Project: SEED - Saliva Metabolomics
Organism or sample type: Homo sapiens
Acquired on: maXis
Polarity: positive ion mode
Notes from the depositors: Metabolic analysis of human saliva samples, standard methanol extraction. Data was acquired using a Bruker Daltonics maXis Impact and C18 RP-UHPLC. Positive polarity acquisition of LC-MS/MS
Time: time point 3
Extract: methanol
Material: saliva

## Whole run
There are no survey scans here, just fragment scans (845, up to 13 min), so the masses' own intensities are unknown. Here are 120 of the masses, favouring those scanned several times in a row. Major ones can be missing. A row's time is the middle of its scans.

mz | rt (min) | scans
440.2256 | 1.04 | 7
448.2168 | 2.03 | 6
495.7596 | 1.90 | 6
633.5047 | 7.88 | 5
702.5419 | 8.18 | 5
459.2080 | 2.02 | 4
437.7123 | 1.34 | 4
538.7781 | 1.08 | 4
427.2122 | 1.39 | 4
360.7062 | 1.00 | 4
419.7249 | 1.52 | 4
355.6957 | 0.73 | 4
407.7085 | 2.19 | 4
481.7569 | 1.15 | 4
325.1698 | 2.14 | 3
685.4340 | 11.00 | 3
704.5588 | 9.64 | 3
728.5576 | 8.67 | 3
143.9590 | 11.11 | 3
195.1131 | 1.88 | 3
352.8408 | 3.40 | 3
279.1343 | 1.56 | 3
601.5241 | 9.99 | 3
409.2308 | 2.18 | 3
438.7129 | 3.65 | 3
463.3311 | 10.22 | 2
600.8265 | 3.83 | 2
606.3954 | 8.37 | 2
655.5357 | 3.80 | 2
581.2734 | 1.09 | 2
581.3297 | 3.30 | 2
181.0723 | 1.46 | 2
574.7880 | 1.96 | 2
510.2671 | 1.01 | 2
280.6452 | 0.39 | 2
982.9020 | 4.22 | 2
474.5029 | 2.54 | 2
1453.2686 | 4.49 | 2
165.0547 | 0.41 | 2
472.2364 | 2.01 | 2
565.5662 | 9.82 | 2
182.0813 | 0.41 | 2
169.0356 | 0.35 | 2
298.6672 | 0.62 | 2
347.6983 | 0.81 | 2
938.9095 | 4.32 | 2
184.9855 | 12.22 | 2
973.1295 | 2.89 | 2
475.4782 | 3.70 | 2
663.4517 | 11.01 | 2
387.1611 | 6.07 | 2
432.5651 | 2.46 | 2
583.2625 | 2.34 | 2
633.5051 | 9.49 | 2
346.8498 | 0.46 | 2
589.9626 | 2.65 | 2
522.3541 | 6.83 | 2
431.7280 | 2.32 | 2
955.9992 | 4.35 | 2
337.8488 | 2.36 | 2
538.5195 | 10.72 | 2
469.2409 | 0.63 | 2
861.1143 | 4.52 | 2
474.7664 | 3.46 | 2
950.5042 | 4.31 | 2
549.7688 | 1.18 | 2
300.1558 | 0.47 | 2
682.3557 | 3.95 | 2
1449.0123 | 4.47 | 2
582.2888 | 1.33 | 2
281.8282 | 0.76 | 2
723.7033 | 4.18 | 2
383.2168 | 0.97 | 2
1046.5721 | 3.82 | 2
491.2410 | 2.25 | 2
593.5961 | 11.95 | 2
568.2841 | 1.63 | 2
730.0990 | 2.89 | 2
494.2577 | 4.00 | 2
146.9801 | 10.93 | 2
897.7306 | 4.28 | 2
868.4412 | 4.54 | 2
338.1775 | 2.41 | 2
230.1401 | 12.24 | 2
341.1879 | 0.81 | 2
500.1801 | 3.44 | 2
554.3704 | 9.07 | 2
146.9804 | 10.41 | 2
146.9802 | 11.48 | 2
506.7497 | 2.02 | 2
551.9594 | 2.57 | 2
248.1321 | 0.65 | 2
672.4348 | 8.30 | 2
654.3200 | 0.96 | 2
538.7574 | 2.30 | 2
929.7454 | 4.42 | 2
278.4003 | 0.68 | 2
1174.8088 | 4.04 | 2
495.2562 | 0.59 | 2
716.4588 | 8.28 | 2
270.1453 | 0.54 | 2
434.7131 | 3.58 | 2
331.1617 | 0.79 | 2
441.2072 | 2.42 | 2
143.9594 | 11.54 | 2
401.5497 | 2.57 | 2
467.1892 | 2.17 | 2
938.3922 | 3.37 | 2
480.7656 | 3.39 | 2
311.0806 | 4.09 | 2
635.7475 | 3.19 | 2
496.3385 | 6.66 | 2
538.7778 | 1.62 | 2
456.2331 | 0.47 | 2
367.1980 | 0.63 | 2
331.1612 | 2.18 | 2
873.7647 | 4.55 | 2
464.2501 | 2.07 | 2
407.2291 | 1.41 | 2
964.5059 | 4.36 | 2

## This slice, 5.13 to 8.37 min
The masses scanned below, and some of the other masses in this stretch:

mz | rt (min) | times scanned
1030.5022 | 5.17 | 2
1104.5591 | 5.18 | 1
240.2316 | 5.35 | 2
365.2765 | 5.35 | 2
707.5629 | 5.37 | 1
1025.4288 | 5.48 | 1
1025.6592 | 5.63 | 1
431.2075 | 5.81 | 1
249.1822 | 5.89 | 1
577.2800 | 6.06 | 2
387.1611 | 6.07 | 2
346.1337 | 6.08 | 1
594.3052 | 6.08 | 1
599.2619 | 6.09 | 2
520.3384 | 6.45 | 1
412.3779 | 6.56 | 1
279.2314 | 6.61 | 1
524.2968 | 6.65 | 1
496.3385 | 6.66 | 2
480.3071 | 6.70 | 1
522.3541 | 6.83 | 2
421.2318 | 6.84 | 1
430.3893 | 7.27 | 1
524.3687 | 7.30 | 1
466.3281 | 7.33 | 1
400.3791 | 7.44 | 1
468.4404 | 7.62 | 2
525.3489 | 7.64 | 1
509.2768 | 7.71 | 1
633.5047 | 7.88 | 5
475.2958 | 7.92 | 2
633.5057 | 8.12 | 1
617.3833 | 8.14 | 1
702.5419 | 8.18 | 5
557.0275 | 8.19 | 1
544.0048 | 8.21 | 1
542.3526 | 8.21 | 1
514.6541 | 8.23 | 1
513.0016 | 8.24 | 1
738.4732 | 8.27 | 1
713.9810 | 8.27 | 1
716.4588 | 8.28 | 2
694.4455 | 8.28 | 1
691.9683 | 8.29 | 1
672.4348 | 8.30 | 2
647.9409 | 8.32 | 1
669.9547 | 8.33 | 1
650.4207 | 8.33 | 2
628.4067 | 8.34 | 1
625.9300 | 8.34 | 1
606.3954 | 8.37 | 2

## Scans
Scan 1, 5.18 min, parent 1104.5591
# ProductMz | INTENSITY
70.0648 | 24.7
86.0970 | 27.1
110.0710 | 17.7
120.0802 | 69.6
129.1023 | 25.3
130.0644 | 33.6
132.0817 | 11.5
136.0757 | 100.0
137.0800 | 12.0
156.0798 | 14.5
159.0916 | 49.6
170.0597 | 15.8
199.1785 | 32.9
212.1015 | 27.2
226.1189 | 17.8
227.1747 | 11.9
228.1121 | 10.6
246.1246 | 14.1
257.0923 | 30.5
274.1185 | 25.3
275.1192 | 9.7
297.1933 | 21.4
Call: Small ions: 159.0916 C10H11N2+, 156.0798 C11H10N+, 130.0644 C9H8N+, 120.0802 C8H10N+, 110.0710 C5H8N3+, 86.0970 C5H12N+, 70.0648 C4H8N+. Commonly read as 159.0916 (tryptophan immonium), 130.0644 (indole methylene), 120.0802 (phenylalanine immonium), though other structures fit.

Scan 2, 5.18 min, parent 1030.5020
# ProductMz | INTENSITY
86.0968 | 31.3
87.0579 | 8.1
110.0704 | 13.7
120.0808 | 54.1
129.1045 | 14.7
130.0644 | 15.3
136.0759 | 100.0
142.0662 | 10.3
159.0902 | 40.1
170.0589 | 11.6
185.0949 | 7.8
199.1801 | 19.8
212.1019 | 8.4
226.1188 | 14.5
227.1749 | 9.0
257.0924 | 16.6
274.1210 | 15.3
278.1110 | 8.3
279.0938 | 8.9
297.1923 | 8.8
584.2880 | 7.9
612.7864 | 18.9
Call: Small ions: 136.0759 C8H10NO+, 130.0644 C9H8N+, 120.0808 C8H10N+, 110.0704 C5H8N3+, 86.0968 C5H12N+. Commonly read as 136.0759 (tyrosine immonium), 130.0644 (indole methylene), 120.0808 (phenylalanine immonium), though other structures fit.

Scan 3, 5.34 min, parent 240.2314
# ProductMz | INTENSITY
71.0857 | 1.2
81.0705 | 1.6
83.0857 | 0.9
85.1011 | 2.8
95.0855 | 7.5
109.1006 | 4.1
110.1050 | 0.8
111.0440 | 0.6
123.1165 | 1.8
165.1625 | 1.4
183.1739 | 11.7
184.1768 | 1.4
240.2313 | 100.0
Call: Best ion formula, uncertain: C15H30NO+. Confidence 0.60.
Peaks:
- m/z 240.2313 C15H30NO+ (precursor)
- m/z 183.1739 C12H23O+
- m/z 123.1165 C9H15+
- m/z 109.1006 C8H13+
- m/z 95.0855 C7H11+
- m/z 85.1011 C6H13+
- m/z 83.0857 C6H11+
- m/z 81.0705 C6H9+
- m/z 71.0857 C5H11+

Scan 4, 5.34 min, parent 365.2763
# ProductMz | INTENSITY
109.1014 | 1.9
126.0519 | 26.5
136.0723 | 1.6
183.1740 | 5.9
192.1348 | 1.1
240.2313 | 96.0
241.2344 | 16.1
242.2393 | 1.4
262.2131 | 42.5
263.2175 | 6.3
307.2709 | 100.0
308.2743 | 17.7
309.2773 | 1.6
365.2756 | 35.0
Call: Lauramidopropyl betaine, CCCCCCCCCCCC(=O)NCCC[N+](C)(C)CC(=O)[O-] or a close isomer (C19H38N2O3, [M+Na]+). Confidence 0.97. Likely class: Carboxylic acids and derivatives.
Peaks:
- m/z 365.2756 C19H38N2NaO3+ (precursor)
- m/z 307.2709 C17H36N2NaO+
- m/z 262.2131 C15H29NNaO+
- m/z 240.2313 C15H30NO+
- m/z 183.1740 C12H23O+
- m/z 126.0519 C4H9NNaO2+

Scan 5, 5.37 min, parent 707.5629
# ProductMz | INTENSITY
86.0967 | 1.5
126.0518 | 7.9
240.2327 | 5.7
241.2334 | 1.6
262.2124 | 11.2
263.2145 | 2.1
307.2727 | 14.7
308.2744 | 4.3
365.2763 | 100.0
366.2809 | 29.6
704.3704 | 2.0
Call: Comes out with scan 4, and together they fit one molecule, C19H38N2O3, as [M+Na]+ there and [2M+Na]+ here. So this ion is probably C38H76N4NaO6+.
Peaks:
- m/z 262.2124 C12H28N3O3+
- m/z 240.2327 C15H30NO+

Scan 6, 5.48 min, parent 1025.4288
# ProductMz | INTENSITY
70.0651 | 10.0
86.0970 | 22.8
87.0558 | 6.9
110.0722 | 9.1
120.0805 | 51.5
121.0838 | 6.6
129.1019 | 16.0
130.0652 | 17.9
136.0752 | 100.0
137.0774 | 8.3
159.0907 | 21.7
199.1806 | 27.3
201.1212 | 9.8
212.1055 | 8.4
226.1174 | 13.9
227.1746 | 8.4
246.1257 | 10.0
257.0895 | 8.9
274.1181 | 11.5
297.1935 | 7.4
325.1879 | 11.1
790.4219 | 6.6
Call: Small ions: 159.0907 C10H11N2+, 130.0652 C9H8N+, 120.0805 C8H10N+, 87.0558 C3H7N2O+, 86.0970 C5H12N+, 70.0651 C4H8N+. Commonly read as 159.0907 (tryptophan immonium), 130.0652 (indole methylene), 120.0805 (phenylalanine immonium), though other structures fit.

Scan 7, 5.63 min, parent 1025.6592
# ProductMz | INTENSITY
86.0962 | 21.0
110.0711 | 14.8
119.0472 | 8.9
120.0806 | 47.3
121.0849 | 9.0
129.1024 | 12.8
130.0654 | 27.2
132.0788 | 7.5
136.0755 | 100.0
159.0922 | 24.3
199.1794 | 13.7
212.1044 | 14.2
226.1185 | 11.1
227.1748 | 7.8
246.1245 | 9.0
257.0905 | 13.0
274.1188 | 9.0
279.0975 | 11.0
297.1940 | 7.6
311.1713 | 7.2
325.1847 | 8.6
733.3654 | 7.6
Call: Small ions: 130.0654 C9H8N+, 120.0806 C8H10N+, 110.0711 C5H8N3+, 86.0962 C5H12N+. Commonly read as 130.0654 (indole methylene), 120.0806 (phenylalanine immonium), 86.0962 (leucine or isoleucine immonium), though other structures fit.

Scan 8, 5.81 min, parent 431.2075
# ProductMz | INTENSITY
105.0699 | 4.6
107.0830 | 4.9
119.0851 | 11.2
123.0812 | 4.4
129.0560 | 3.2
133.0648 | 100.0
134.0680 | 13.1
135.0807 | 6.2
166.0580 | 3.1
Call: Likely formula C24H30O7 ([M+H]+, ion C24H31O7+). Confidence 0.90. Likely class: Benzene and substituted derivatives.
Peaks:
- m/z 135.0807 C9H11O+
- m/z 133.0648 C9H9O+
- m/z 123.0812 C8H11O+
- m/z 119.0851 C9H11+
- m/z 105.0699 C8H9+

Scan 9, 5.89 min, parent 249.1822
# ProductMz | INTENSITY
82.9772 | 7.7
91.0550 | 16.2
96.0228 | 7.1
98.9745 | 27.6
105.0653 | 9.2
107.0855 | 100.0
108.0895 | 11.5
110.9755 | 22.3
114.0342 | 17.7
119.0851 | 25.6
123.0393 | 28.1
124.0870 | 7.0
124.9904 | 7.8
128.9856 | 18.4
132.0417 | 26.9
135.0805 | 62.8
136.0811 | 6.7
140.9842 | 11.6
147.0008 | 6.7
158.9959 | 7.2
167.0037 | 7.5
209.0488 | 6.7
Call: Small ions: 105.0653 C3H9N2O2+.

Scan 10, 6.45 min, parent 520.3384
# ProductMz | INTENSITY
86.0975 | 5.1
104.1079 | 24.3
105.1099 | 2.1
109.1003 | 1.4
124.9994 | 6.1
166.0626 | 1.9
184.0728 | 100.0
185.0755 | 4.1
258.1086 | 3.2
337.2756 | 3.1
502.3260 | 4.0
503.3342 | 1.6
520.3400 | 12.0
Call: LPC 18:2, C26H50NO7P, [M+H]+; lysophosphatidylcholine by its class-specific fragments.
Peaks:
- m/z 520.3400 C26H51NO7P+ (precursor)
- m/z 184.0728 C5H15NO4P+
- m/z 124.9994 C2H6O4P+
- m/z 104.1079 C5H14NO+

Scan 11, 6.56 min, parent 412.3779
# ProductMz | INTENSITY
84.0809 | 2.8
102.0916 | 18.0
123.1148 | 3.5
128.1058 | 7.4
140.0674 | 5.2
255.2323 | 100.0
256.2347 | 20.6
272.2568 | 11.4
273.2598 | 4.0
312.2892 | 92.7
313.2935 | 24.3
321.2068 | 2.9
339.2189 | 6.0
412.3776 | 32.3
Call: Likely formula C25H49NO3 ([M+H]+, ion C25H50NO3+). Confidence 0.92. Likely class: Fatty Acyls.
Peaks:
- m/z 412.3776 C25H50NO3+ (precursor)
- m/z 312.2892 C19H38NO2+
- m/z 272.2568 C16H34NO2+
- m/z 255.2323 C16H31O2+
- m/z 102.0916 C5H12NO+
Ranked candidates for C25H49NO3 [M+H]+:
- CCCCCCCCCCCCCC(=O)OCCN1C(C)(C)CC(O)CC1(C)C (in silico), p=0.20
- other, p=0.80

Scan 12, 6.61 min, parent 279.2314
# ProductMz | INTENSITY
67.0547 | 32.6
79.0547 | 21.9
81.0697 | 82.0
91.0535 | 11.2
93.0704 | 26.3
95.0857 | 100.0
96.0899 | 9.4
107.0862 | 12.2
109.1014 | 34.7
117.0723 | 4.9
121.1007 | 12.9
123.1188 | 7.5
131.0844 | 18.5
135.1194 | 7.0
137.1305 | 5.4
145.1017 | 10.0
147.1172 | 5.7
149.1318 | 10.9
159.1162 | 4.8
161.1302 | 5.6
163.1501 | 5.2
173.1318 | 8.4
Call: Likely the lipid FA 18:3 (C18H30O2, [M+H]+). Confidence 0.81.
Peaks:
- m/z 149.1318 C11H17+
- m/z 147.1172 C11H15+
- m/z 145.1017 C11H13+
- m/z 121.1007 C9H13+
- m/z 109.1014 C8H13+
- m/z 107.0862 C8H11+
- m/z 95.0857 C7H11+
- m/z 93.0704 C7H9+
- m/z 91.0535 C7H7+
- m/z 81.0697 C6H9+
- m/z 79.0547 C6H7+
- m/z 67.0547 C5H7+

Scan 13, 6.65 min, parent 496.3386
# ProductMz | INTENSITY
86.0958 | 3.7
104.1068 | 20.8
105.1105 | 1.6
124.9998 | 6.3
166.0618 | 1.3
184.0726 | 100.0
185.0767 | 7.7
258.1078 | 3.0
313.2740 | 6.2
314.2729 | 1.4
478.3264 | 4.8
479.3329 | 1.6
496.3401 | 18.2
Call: Lipid: LPC 16:0 (C24H50NO7P, [M+H]+).
Peaks:
- m/z 496.3401 C24H51NO7P+ (precursor)
- m/z 478.3264 C24H49NO6P+
- m/z 313.2740 C19H37O3+
- m/z 184.0726 C5H15NO4P+
- m/z 124.9998 C2H6O4P+
- m/z 104.1068 C5H14NO+

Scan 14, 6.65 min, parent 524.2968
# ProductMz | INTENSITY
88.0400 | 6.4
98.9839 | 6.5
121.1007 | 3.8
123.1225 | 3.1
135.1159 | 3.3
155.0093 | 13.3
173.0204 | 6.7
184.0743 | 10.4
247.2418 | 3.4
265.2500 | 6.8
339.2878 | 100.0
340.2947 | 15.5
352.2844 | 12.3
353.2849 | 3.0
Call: Level 3: C24H46NO9P | [M+H]+ | LPS 18:1 or isomer. (lysophosphatidylserine).
Peaks:
- m/z 352.2844 C21H38NO3+
- m/z 339.2878 C21H39O3+
- m/z 173.0204 C3H10O6P+
- m/z 121.1007 C9H13+
- m/z 98.9839 H4O4P+
- m/z 88.0400 C3H6NO2+

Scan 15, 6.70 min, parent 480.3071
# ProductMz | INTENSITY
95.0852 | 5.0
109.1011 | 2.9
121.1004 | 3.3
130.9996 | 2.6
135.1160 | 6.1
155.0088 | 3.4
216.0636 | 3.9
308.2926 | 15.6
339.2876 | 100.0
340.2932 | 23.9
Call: [M+H]+ of LPE 18:1, C23H46NO7P (rule-based lipid annotation). The chain is known only by its carbons and double bonds.
Peaks:
- m/z 339.2876 C21H39O3+
- m/z 135.1160 C10H15+
- m/z 95.0852 C7H11+

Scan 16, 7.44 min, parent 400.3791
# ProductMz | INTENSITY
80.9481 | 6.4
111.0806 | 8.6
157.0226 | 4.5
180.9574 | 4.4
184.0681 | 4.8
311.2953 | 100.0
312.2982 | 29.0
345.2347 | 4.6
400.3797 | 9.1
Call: [M]+ of C24H50NO3; a weak lead is 2-hydroxyethyl-dimethyl-(2-octadecanoyloxyethyl)azanium, CCCCCCCCCCCCCCCCCC(=O)OCC[N+](C)(C)CCO or something close to it. Confidence 0.51.
Peaks:
- m/z 400.3797 C24H50NO3+ (precursor)
- m/z 311.2953 C20H39O2+
- m/z 111.0806 C7H11O+
Ranked candidates for C24H50NO3 [M]+:
- 2-hydroxyethyl-dimethyl-(2-octadecanoyloxyethyl)azanium, CCCCCCCCCCCCCCCCCC(=O)OCC[N+](C)(C)CCO, p=0.42
- other, p=0.58

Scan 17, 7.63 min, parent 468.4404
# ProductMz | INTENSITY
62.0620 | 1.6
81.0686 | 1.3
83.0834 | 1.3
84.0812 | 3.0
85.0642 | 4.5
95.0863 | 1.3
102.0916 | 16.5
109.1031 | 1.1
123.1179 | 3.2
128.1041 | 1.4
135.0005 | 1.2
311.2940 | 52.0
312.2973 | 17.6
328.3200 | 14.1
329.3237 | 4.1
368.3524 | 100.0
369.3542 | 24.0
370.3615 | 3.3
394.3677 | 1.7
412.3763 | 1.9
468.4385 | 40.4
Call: [M+H]+ of C29H57NO3; a weak lead is CCCCCCCCCCCCCCCCCC(=O)OCCN1C(C)(C)CC(O)CC1(C)C or something close to it. Confidence 0.63. Likely class: Fatty Acyls.
Peaks:
- m/z 468.4385 C29H58NO3+ (precursor)
- m/z 368.3524 C23H46NO2+
- m/z 328.3200 C20H42NO2+
- m/z 311.2940 C20H39O2+
- m/z 102.0916 C5H12NO+
- m/z 85.0642 C5H9O+

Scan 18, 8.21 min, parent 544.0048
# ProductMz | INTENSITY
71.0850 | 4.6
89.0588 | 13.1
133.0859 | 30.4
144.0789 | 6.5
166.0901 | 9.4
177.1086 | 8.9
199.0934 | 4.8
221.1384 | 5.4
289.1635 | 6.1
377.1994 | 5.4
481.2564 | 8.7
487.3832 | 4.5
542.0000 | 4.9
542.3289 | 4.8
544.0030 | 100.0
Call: Small ions: 89.0588 C4H9O2+, 71.0850 C5H11+. Commonly read as 89.0588 (polyethylene glycol unit), though other structures fit.

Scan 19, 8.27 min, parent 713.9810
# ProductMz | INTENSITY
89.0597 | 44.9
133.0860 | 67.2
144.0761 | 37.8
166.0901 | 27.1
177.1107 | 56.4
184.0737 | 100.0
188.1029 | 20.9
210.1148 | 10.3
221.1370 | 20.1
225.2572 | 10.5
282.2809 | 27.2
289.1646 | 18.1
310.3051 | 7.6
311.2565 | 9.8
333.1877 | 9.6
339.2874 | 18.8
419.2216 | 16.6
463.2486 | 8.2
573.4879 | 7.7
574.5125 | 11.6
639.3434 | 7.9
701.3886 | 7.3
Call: Small ions: 144.0761 C5H10N3O2+, 89.0597 C4H9O2+. Commonly read as 89.0597 (polyethylene glycol unit), though other structures fit.

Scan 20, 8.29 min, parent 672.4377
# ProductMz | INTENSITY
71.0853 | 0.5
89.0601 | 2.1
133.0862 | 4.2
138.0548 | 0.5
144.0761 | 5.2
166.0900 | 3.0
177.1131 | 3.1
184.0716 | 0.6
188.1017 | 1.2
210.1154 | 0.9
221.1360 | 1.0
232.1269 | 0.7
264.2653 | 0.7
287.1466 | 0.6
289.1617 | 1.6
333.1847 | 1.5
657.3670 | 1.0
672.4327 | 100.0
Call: Small ions: 144.0761 C5H10N3O2+, 133.0862 C6H13O3+, 89.0601 C4H9O2+, 71.0853 C5H11+. Commonly read as 133.0862 (polyethylene glycol unit), 89.0601 (polyethylene glycol unit), though other structures fit.

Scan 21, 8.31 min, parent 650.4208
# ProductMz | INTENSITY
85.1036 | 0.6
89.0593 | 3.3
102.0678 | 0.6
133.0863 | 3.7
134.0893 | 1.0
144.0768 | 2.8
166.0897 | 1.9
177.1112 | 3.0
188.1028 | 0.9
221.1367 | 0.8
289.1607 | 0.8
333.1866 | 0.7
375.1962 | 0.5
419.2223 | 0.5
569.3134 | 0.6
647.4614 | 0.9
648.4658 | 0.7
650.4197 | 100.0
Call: Small ions: 133.0863 C6H13O3+, 89.0593 C4H9O2+. Commonly read as 133.0863 (polyethylene glycol unit), 89.0593 (polyethylene glycol unit), though other structures fit.

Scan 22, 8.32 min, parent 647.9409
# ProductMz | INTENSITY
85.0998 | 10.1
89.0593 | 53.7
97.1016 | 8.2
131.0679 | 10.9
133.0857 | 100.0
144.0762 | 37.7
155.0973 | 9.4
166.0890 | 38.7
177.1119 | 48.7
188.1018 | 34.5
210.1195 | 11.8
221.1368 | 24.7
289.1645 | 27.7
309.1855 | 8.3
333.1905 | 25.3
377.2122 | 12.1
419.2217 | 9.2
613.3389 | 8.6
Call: Small ions: 144.0762 C5H10N3O2+, 97.1016 C7H13+, 89.0593 C4H9O2+. Commonly read as 89.0593 (polyethylene glycol unit), though other structures fit.

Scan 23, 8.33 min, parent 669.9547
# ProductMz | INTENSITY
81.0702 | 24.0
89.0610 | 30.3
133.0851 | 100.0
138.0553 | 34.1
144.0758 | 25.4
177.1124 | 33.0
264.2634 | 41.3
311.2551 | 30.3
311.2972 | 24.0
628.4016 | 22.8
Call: Small ions: 144.0758 C5H10N3O2+, 138.0553 C7H8NO2+, 81.0702 C6H9+.

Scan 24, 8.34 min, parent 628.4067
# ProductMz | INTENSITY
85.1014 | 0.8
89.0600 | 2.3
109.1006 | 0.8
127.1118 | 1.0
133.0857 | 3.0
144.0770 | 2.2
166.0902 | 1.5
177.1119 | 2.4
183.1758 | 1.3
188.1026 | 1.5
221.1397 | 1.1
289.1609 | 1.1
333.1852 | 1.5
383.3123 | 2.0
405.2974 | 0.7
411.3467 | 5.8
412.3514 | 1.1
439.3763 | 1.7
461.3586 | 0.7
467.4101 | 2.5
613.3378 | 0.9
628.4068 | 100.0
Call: Small ions: 127.1118 C8H15O+, 109.1006 C8H13+, 89.0600 C4H9O2+, 85.1014 C6H13+. Commonly read as 89.0600 (polyethylene glycol unit), though other structures fit.

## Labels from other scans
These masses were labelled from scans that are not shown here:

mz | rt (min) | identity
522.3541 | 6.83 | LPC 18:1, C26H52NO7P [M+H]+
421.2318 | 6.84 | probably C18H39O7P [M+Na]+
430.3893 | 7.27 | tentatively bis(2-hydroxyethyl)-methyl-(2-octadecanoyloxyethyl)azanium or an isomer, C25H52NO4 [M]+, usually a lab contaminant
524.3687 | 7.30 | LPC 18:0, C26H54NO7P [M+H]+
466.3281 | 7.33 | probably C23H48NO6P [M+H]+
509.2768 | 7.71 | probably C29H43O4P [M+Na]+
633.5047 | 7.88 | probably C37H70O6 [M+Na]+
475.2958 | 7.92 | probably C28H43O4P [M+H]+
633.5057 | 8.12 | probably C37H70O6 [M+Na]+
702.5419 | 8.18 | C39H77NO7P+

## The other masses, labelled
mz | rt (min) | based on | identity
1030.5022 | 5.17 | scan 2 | unlabelled
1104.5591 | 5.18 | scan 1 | unlabelled
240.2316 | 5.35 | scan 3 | tentatively C15H30NO+
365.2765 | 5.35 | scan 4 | Lauramidopropyl betaine or an isomer, C19H38N2O3 [M+Na]+, usually a lab contaminant
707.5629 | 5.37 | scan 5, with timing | probably [2M+Na]+ of the molecule that gives 365.2765 (Lauramidopropyl betaine or an isomer), usually a lab contaminant
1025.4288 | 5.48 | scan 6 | unlabelled
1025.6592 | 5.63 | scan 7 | unlabelled
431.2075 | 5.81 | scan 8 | probably C24H30O7 [M+H]+
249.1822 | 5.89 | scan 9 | unlabelled
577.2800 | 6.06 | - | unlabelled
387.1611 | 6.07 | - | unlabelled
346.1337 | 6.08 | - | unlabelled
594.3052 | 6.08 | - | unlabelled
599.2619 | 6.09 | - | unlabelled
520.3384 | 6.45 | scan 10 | LPC 18:2, C26H50NO7P [M+H]+
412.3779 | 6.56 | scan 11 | probably C25H49NO3 [M+H]+
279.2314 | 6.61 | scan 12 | likely FA 18:3, C18H30O2 [M+H]+
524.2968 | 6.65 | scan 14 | tentatively LPS 18:1 or an isomer, C24H46NO9P [M+H]+
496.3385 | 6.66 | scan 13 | LPC 16:0, C24H50NO7P [M+H]+
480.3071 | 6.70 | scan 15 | LPE 18:1, C23H46NO7P [M+H]+
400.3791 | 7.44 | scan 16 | tentatively 2-hydroxyethyl-dimethyl-(2-octadecanoyloxyethyl)azanium or an isomer, C24H50NO3 [M]+, usually a lab contaminant
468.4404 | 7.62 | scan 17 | tentatively CCCCCCCCCCCCCCCCCC(=O)OCCN1C(C)(C)CC(O)CC1(C)C or an isomer, C29H57NO3 [M+H]+, usually a lab contaminant
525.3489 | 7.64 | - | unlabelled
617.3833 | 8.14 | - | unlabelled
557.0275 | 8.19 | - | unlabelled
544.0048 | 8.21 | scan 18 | unlabelled
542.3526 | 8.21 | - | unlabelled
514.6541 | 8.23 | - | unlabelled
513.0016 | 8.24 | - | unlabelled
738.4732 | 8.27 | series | probably a PEG-type polymer or detergent, one of a series 44.026 Da apart in neutral mass
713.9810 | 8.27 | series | probably a PEG-type polymer or detergent, one of a series 44.026 Da apart in neutral mass
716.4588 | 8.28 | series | probably a PEG-type polymer or detergent, one of a series 44.026 Da apart in neutral mass
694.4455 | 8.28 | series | probably a PEG-type polymer or detergent, one of a series 44.026 Da apart in neutral mass
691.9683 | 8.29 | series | probably a PEG-type polymer or detergent, one of a series 44.026 Da apart in neutral mass
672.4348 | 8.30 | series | probably a PEG-type polymer or detergent, one of a series 44.026 Da apart in neutral mass
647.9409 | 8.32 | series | probably a PEG-type polymer or detergent, one of a series 44.026 Da apart in neutral mass
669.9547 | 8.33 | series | probably a PEG-type polymer or detergent, one of a series 44.026 Da apart in neutral mass
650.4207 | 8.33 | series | probably a PEG-type polymer or detergent, one of a series 44.026 Da apart in neutral mass
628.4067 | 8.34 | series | probably a PEG-type polymer or detergent, one of a series 44.026 Da apart in neutral mass
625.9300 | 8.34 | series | probably a PEG-type polymer or detergent, one of a series 44.026 Da apart in neutral mass
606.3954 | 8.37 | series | probably a PEG-type polymer or detergent, one of a series 44.026 Da apart in neutral mass

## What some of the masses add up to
- At 5.35 min, 2 masses probably come from one molecule, Lauramidopropyl betaine or an isomer (C19H38N2O3), usually a lab contaminant: 365.2765 [M+Na]+ and 707.5629 [2M+Na]+.